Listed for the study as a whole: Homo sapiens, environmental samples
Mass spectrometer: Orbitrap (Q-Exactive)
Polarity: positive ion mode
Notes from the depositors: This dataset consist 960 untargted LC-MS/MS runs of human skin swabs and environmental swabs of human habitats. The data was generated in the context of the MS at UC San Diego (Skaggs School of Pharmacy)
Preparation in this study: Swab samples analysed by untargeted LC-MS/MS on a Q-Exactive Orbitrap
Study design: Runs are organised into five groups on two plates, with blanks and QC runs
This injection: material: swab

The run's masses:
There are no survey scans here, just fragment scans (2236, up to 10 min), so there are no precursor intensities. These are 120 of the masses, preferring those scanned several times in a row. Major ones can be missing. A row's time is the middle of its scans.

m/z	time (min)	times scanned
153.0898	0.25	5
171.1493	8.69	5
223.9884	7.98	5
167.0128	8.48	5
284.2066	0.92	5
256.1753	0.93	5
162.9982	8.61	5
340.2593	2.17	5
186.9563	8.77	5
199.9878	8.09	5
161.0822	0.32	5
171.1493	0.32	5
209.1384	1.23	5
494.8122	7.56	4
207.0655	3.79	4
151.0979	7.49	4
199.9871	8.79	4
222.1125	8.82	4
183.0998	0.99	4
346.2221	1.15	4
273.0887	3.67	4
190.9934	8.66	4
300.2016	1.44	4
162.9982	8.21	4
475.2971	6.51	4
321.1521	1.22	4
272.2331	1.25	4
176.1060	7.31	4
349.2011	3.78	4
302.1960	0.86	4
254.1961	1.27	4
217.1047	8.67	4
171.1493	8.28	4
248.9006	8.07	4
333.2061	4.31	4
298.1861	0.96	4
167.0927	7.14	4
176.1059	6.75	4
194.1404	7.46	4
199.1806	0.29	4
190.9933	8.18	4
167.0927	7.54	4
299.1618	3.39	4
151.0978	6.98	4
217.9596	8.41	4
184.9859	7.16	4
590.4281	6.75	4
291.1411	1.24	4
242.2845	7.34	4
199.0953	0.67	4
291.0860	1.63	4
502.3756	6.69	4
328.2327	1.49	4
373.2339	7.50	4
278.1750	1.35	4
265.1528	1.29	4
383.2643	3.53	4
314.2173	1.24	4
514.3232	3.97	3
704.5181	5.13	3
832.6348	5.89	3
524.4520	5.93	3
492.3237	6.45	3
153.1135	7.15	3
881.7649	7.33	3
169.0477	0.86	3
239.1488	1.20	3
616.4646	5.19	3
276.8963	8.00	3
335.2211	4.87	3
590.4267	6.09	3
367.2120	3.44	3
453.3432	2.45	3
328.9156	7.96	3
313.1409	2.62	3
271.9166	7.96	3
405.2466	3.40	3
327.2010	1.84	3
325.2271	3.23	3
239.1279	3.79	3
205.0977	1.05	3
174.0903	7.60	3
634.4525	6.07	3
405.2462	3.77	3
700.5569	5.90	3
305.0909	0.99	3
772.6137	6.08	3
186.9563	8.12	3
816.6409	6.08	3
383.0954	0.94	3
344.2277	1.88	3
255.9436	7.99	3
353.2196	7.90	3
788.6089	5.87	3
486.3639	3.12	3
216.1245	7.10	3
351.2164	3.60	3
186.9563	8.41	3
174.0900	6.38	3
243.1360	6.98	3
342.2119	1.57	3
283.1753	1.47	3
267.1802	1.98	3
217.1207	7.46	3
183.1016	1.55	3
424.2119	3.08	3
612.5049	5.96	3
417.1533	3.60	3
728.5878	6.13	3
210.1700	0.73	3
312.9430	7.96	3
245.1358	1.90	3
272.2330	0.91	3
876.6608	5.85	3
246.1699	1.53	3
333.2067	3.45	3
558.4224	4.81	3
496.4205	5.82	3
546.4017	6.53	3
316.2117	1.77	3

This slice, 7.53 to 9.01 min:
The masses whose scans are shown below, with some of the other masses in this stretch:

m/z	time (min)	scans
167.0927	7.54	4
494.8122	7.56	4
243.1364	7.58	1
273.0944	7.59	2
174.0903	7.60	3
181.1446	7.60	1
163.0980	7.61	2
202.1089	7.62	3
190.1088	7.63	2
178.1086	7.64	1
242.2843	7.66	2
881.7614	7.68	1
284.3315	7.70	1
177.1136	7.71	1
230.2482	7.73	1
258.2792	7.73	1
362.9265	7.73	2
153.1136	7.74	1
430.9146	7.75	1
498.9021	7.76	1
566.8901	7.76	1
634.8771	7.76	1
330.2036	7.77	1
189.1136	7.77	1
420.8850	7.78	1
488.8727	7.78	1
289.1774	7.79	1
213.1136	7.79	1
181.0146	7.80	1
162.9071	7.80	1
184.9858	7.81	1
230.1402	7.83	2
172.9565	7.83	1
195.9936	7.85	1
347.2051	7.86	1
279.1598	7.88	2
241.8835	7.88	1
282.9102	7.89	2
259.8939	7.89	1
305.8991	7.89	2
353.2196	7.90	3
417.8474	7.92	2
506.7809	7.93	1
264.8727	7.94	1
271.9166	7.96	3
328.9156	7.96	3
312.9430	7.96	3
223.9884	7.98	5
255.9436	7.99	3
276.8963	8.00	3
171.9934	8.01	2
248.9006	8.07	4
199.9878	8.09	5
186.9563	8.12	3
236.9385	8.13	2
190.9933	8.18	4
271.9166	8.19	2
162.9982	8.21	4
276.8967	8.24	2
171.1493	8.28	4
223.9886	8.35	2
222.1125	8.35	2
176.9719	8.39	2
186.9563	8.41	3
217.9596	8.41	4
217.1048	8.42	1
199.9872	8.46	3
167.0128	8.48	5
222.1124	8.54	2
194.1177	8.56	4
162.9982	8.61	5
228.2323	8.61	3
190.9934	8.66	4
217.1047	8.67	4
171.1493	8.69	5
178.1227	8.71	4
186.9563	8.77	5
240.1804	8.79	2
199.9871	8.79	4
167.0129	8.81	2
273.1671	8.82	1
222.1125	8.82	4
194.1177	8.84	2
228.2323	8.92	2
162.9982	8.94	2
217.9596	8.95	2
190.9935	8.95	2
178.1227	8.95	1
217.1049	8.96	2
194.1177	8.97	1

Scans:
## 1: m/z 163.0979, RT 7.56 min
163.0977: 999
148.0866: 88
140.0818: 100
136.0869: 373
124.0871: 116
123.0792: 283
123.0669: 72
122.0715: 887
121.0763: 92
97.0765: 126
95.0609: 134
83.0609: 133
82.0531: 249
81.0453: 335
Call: The ion is C8H11N4+.
Peak assignments:
- 81.0453 C4H5N2+ loss of C4H6N2
- 83.0609 C4H7N2+ loss of C4H4N2
- 95.0609 C5H7N2+ loss of C3H4N2
- 97.0765 C5H9N2+ loss of C3H2N2
- 121.0763 C7H9N2+ loss of CH2N2
- 122.0715 C6H8N3+ loss of C2H3N
- 123.0669 C5H7N4+ loss of C3H4
- 123.0792 C6H9N3+•
- 124.0871 C6H10N3+ loss of C2HN
- 136.0869 C7H10N3+ loss of HCN
- 163.0977 C8H11N4+ (precursor)

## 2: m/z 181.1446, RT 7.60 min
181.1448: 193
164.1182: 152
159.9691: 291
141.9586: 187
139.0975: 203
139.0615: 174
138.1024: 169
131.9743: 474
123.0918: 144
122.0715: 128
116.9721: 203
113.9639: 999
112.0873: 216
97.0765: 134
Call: Ion formula probably C9H17N4+. This spectrum alone may not be enough to confirm it. Some main peaks are unassigned, so the spectrum may be mixed.

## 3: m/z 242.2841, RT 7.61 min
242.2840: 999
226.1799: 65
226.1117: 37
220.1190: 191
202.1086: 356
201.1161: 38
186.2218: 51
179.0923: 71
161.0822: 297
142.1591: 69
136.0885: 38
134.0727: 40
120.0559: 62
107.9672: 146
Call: Ion formula probably C16H36N+.

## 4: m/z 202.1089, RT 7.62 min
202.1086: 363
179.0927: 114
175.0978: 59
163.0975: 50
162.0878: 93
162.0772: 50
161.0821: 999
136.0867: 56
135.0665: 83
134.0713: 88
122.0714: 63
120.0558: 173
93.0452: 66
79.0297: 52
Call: The ion is C10H12N5+.
Peak assignments:
- 79.0297 C4H3N2+
- 93.0452 C5H5N2+
- 120.0558 C6H6N3+ loss of C4H6N2
- 122.0714 C6H8N3+ loss of C4H4N2
- 134.0713 C7H8N3+ loss of C3H4N2
- 135.0665 C6H7N4+ loss of C4H5N
- 136.0867 C7H10N3+ loss of C3H2N2
- 161.0821 C8H9N4+ loss of C2H3N
- 162.0772 C7H8N5+ loss of C3H4
- 163.0975 C8H11N4+ loss of C2HN
- 175.0978 C9H11N4+ loss of HCN
- 202.1086 C10H12N5+ (precursor)

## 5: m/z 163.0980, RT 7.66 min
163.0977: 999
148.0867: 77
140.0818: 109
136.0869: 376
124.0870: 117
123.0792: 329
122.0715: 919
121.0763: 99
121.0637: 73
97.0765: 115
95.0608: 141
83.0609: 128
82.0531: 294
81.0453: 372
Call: The ion is C8H11N4+.
Peak assignments:
- 81.0453 C4H5N2+ loss of C4H6N2
- 83.0609 C4H7N2+ loss of C4H4N2
- 95.0608 C5H7N2+ loss of C3H4N2
- 97.0765 C5H9N2+ loss of C3H2N2
- 121.0763 C7H9N2+ loss of CH2N2
- 122.0715 C6H8N3+ loss of C2H3N
- 123.0792 C6H9N3+•
- 124.0870 C6H10N3+ loss of C2HN
- 136.0869 C7H10N3+ loss of HCN
- 163.0977 C8H11N4+ (precursor)

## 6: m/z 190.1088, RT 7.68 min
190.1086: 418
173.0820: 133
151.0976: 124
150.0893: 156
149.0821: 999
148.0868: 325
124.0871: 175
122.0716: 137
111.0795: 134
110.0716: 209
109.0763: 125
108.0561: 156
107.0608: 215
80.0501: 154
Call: The ion is C9H12N5+.
Peak assignments:
- 80.0501 C5H6N+
- 107.0608 C6H7N2+ loss of C3H5N3
- 108.0561 C5H6N3+ loss of C4H6N2
- 109.0763 C6H9N2+ loss of C3H3N3
- 110.0716 C5H8N3+ loss of C4H4N2
- 122.0716 C6H8N3+ loss of C3H4N2
- 124.0871 C6H10N3+ loss of C3H2N2
- 148.0868 C8H10N3+ loss of CH2N2
- 149.0821 C7H9N4+ loss of C2H3N
- 150.0893 C7H10N4+•
- 151.0976 C7H11N4+ loss of C2HN
- 173.0820 C9H9N4+ loss of NH3
- 190.1086 C9H12N5+ (precursor)

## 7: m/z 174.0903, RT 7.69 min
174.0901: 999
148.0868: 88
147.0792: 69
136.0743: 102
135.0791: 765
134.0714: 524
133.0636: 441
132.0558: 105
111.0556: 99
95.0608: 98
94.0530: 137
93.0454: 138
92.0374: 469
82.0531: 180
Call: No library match. No confident formula. Low-mass fragments fit 134.0714 C7H8N3+, 132.0558 C7H6N3+.

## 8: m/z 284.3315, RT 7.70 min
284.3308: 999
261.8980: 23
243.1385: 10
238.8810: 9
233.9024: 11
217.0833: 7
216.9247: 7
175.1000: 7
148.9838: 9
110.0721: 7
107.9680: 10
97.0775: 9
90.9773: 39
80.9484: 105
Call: The ion is C19H42N+. This scan alone may not settle the call.

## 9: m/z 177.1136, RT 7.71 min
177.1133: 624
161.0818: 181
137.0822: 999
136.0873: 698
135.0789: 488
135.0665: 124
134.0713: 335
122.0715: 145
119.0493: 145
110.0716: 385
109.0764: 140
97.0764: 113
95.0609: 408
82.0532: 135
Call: The ion is C9H13N4+. This scan alone may not settle the call.
Peak assignments:
- 95.0609 C5H7N2+ loss of C4H6N2
- 97.0764 C5H9N2+ loss of C4H4N2
- 109.0764 C6H9N2+ loss of C3H4N2
- 110.0716 C5H8N3+ loss of C4H5N
- 122.0715 C6H8N3+ loss of C3H5N
- 134.0713 C7H8N3+ loss of C2H5N
- 135.0665 C6H7N4+ loss of C3H6
- 135.0789 C7H9N3+•
- 136.0873 C7H10N3+ loss of C2H3N
- 137.0822 C6H9N4+ loss of C3H4
- 161.0818 C8H9N4+ loss of CH4
- 177.1133 C9H13N4+ (precursor)

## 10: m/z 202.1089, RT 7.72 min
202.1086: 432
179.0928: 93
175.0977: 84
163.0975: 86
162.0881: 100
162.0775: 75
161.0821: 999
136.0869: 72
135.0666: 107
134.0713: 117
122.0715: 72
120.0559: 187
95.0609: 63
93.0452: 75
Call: The ion is C10H12N5+.
Peak assignments:
- 93.0452 C5H5N2+
- 95.0609 C5H7N2+
- 120.0559 C6H6N3+ loss of C4H6N2
- 122.0715 C6H8N3+ loss of C4H4N2
- 134.0713 C7H8N3+ loss of C3H4N2
- 135.0666 C6H7N4+ loss of C4H5N
- 136.0869 C7H10N3+ loss of C3H2N2
- 161.0821 C8H9N4+ loss of C2H3N
- 162.0775 C7H8N5+ loss of C3H4
- 163.0975 C8H11N4+ loss of C2HN
- 175.0977 C9H11N4+ loss of HCN
- 202.1086 C10H12N5+ (precursor)

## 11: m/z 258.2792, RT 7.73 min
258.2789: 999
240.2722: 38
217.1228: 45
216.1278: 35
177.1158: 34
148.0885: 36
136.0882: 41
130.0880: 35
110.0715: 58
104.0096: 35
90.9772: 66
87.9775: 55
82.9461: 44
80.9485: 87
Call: Likely inorganic or metal-containing ion. This scan alone may not settle the call.

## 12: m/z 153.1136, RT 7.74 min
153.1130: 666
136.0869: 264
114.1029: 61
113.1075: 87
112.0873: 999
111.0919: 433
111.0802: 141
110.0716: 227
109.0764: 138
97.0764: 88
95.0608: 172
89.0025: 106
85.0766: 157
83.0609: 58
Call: The ion is C7H13N4+.
Peak assignments:
- 83.0609 C4H7N2+ loss of C3H6N2
- 85.0766 C4H9N2+ loss of C3H4N2
- 95.0608 C5H7N2+ loss of C2H6N2
- 97.0764 C5H9N2+ loss of C2H4N2
- 109.0764 C6H9N2+ loss of CH4N2
- 110.0716 C5H8N3+ loss of C2H5N
- 111.0919 C6H11N2+ loss of CH2N2
- 112.0873 C5H10N3+ loss of C2H3N
- 113.1075 C6H13N2+ loss of CN2
- 114.1029 C5H12N3+ loss of C2HN
- 136.0869 C7H10N3+ loss of NH3
- 153.1130 C7H13N4+ (precursor)

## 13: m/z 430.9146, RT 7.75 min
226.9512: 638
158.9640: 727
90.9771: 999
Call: Likely salt cluster ion.

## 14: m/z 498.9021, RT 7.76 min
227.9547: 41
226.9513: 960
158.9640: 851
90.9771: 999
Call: Likely salt cluster ion.

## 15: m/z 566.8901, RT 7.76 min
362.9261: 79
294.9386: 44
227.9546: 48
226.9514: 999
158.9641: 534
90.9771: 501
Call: Likely salt cluster ion.

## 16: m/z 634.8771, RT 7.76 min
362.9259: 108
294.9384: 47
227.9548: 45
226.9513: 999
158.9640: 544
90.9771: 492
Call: Likely salt cluster ion.

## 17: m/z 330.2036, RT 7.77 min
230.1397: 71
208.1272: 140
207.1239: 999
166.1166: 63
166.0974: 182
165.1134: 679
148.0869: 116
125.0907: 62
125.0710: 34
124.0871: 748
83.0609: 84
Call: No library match. No confident formula. Low-mass fragments fit 166.0974 C8H12N3O+, 124.0871 C6H10N3+, 83.0609 C4H7N2+.

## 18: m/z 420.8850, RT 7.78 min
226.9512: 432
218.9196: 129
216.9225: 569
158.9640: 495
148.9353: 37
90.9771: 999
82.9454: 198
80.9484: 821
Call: Likely inorganic or metal-containing ion.

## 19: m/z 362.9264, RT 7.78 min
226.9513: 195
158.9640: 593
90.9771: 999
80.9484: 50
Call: Likely salt cluster ion.

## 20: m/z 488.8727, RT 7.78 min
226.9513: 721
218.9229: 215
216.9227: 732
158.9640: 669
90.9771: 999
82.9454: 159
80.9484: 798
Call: Likely inorganic or metal-containing ion.

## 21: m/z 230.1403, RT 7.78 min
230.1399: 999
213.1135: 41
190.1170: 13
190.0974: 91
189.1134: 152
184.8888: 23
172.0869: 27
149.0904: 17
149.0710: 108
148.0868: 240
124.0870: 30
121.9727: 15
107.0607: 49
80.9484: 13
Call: The ion is C12H16N5+.
Peak assignments:
- 107.0607 C6H7N2+
- 124.0870 C6H10N3+
- 148.0868 C8H10N3+ loss of C4H6N2
- 172.0869 C10H10N3+ loss of C2H6N2
- 189.1134 C10H13N4+ loss of C2H3N
- 213.1135 C12H13N4+ loss of NH3
- 230.1399 C12H16N5+ (precursor)

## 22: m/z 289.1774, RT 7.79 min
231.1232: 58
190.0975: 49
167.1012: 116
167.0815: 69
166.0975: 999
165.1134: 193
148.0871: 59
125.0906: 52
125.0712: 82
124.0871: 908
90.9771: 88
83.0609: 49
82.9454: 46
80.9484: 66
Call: Ion formula probably C14H21N6O+. Another ion of the same compound would help confirm this.
Peak assignments:
- 83.0609 C4H7N2+
- 124.0871 C6H10N3+
- 125.0712 C6H9N2O+
- 148.0871 C8H10N3+
- 165.1134 C8H13N4+
- 166.0975 C8H12N3O+
- 190.0975 C10H12N3O+ loss of C4H9N3

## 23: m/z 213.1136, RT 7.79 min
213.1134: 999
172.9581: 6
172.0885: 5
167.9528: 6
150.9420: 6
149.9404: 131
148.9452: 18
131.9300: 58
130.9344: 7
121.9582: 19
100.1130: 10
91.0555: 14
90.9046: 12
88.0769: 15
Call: Likely inorganic or metal-containing ion.

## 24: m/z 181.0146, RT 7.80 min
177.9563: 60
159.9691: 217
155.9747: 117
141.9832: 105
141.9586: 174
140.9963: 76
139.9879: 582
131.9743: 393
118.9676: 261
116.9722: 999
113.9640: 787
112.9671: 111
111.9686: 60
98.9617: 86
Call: Likely inorganic or metal-containing ion.

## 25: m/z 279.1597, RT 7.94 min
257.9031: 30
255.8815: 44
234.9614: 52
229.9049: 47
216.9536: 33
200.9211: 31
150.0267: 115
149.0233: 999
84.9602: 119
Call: Ion C16H23O4+, likely [M+H]+ of C16H22O4; structure open.
Peak assignments:
- 149.0233 C8H5O3+

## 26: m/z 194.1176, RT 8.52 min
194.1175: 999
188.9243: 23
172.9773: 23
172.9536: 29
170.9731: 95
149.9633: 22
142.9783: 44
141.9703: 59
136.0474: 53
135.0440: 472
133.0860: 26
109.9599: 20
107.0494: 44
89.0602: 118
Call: The ion is C11H16NO2+.
Peak assignments:
- 107.0494 C7H7O+ loss of C4H9NO
- 135.0440 C8H7O2+ loss of C3H9N
- 194.1175 C11H16NO2+ (precursor)

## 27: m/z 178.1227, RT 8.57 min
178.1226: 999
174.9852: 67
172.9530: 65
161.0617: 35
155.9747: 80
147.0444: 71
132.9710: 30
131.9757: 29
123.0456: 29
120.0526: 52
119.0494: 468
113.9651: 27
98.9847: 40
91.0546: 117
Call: The ion is C11H16NO+.
Peak assignments:
- 91.0546 C7H7+ loss of C4H9NO
- 119.0494 C8H7O+ loss of C3H9N
- 178.1226 C11H16NO+ (precursor)

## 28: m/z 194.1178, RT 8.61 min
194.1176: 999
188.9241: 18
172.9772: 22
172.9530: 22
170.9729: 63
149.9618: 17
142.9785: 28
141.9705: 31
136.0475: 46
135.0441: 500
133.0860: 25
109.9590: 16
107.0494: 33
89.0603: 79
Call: The ion is C11H16NO2+.
Peak assignments:
- 107.0494 C7H7O+ loss of C4H9NO
- 135.0441 C8H7O2+ loss of C3H9N
- 194.1176 C11H16NO2+ (precursor)

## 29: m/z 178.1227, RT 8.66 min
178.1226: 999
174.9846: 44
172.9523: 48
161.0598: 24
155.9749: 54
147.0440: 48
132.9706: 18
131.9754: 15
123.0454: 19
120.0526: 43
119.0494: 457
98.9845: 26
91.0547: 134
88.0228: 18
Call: The ion is C11H16NO+.
Peak assignments:
- 91.0547 C7H7+ loss of C4H9NO
- 119.0494 C8H7O+ loss of C3H9N
- 178.1226 C11H16NO+ (precursor)

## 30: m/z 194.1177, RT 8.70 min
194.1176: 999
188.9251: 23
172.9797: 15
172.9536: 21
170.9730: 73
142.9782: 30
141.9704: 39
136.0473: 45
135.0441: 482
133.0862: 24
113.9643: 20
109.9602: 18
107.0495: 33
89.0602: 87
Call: The ion is C11H16NO2+.
Peak assignments:
- 107.0495 C7H7O+ loss of C4H9NO
- 135.0441 C8H7O2+ loss of C3H9N
- 194.1176 C11H16NO2+ (precursor)

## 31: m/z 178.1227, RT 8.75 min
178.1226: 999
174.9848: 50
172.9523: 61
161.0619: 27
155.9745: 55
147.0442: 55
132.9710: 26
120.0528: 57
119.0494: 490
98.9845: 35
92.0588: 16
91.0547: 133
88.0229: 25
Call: The ion is C11H16NO+.
Peak assignments:
- 91.0547 C7H7+ loss of C4H9NO
- 119.0494 C8H7O+ loss of C3H9N
- 178.1226 C11H16NO+ (precursor)

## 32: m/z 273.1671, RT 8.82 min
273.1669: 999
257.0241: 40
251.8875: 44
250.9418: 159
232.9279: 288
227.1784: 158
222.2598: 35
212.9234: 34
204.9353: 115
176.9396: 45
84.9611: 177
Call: Likely inorganic or metal-containing ion.

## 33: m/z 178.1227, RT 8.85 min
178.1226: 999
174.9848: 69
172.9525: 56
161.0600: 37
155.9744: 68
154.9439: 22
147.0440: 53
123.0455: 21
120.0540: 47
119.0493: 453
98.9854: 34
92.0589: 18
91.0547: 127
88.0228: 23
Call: The ion is C11H16NO+.
Peak assignments:
- 91.0547 C7H7+ loss of C4H9NO
- 119.0493 C8H7O+ loss of C3H9N
- 178.1226 C11H16NO+ (precursor)

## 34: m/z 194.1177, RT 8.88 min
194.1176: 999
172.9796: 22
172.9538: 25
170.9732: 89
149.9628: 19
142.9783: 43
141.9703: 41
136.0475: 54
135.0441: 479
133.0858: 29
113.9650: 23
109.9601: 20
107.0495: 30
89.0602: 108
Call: The ion is C11H16NO2+.
Peak assignments:
- 107.0495 C7H7O+ loss of C4H9NO
- 135.0441 C8H7O2+ loss of C3H9N
- 194.1176 C11H16NO2+ (precursor)

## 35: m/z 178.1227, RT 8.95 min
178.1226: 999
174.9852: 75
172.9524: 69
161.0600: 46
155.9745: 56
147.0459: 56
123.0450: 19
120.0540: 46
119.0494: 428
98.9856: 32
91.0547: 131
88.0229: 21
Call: The ion is C11H16NO+.
Peak assignments:
- 91.0547 C7H7+ loss of C4H9NO
- 119.0494 C8H7O+ loss of C3H9N
- 178.1226 C11H16NO+ (precursor)

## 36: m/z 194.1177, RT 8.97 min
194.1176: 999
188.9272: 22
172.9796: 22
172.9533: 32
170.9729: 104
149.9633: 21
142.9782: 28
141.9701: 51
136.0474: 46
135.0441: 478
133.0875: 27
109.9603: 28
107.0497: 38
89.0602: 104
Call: The ion is C11H16NO2+.
Peak assignments:
- 107.0497 C7H7O+ loss of C4H9NO
- 135.0441 C8H7O2+ loss of C3H9N
- 194.1176 C11H16NO2+ (precursor)

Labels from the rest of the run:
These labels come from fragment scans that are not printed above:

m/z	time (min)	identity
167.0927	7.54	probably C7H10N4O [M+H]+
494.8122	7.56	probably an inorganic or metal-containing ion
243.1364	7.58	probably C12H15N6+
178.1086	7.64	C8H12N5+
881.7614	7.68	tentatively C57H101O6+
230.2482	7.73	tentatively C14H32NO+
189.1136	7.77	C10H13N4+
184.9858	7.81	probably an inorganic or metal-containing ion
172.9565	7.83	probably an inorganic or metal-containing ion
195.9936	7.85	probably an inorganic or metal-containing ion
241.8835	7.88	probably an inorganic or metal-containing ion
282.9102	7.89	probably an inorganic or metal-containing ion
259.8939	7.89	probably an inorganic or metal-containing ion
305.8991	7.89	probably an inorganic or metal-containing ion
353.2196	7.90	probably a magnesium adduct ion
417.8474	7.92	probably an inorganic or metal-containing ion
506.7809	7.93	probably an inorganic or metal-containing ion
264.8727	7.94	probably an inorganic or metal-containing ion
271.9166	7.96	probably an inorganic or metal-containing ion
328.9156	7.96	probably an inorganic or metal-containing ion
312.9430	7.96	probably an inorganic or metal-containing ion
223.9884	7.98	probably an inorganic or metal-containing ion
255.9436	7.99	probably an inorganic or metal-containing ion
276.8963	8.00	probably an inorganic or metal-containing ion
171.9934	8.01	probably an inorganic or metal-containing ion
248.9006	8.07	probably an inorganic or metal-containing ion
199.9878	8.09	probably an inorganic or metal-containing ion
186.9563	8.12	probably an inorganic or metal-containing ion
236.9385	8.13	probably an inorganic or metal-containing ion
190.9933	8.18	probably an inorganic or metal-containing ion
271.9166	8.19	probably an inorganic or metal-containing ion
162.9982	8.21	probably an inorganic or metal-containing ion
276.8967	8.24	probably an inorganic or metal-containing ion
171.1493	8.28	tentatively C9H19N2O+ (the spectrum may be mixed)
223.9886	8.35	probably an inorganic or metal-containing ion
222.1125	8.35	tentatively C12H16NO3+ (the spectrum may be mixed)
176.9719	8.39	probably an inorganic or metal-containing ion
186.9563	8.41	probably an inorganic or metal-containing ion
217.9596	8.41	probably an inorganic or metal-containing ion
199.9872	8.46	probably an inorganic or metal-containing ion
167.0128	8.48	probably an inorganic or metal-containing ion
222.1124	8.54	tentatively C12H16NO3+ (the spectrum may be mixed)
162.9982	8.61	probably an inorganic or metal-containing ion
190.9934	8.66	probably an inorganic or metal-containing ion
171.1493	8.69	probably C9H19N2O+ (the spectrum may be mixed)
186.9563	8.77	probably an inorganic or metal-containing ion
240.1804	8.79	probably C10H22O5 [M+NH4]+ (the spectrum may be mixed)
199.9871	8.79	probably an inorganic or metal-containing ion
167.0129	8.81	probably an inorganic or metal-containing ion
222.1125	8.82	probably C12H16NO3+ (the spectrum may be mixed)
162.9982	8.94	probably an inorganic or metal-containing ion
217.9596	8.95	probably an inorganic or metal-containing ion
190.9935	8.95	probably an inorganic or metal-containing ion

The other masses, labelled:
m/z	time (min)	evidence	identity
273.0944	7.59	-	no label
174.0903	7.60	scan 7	no label
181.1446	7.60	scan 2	tentatively C9H17N4+ (the spectrum may be mixed)
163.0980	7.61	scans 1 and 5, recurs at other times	C8H11N4+ (perhaps background, or a peak's tail)
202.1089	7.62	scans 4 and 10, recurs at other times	C10H12N5+ (perhaps background, or a peak's tail)
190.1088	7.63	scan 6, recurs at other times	C9H12N5+ (perhaps background, or a peak's tail)
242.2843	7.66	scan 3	tentatively C16H36N+
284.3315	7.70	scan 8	probably C19H42N+
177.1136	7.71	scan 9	probably C9H13N4+
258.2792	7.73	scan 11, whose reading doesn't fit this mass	no label
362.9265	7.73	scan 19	probably a salt cluster ion
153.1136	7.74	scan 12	C7H13N4+
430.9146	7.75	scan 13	probably a salt cluster ion
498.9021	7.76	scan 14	probably a salt cluster ion
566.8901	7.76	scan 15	probably a salt cluster ion
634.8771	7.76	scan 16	probably a salt cluster ion
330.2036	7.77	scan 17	no label
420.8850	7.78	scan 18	probably an inorganic or metal-containing ion
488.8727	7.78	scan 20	probably an inorganic or metal-containing ion
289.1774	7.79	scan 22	tentatively C14H21N6O+
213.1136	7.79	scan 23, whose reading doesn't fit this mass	no label
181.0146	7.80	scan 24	probably an inorganic or metal-containing ion
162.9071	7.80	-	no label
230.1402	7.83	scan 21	C12H16N5+
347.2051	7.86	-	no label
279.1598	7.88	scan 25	probably C16H22O4 [M+H]+
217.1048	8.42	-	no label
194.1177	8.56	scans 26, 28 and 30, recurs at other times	C11H16NO2+ (perhaps background, or a peak's tail)
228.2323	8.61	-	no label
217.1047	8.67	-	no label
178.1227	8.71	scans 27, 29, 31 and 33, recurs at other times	C11H16NO+ (perhaps background, or a peak's tail)
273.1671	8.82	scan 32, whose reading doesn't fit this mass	no label
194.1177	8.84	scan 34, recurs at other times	C11H16NO2+ (perhaps background, or a peak's tail)
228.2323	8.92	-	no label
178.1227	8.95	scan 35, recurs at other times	C11H16NO+ (perhaps background, or a peak's tail)
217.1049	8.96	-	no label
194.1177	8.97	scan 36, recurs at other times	C11H16NO2+ (perhaps background, or a peak's tail)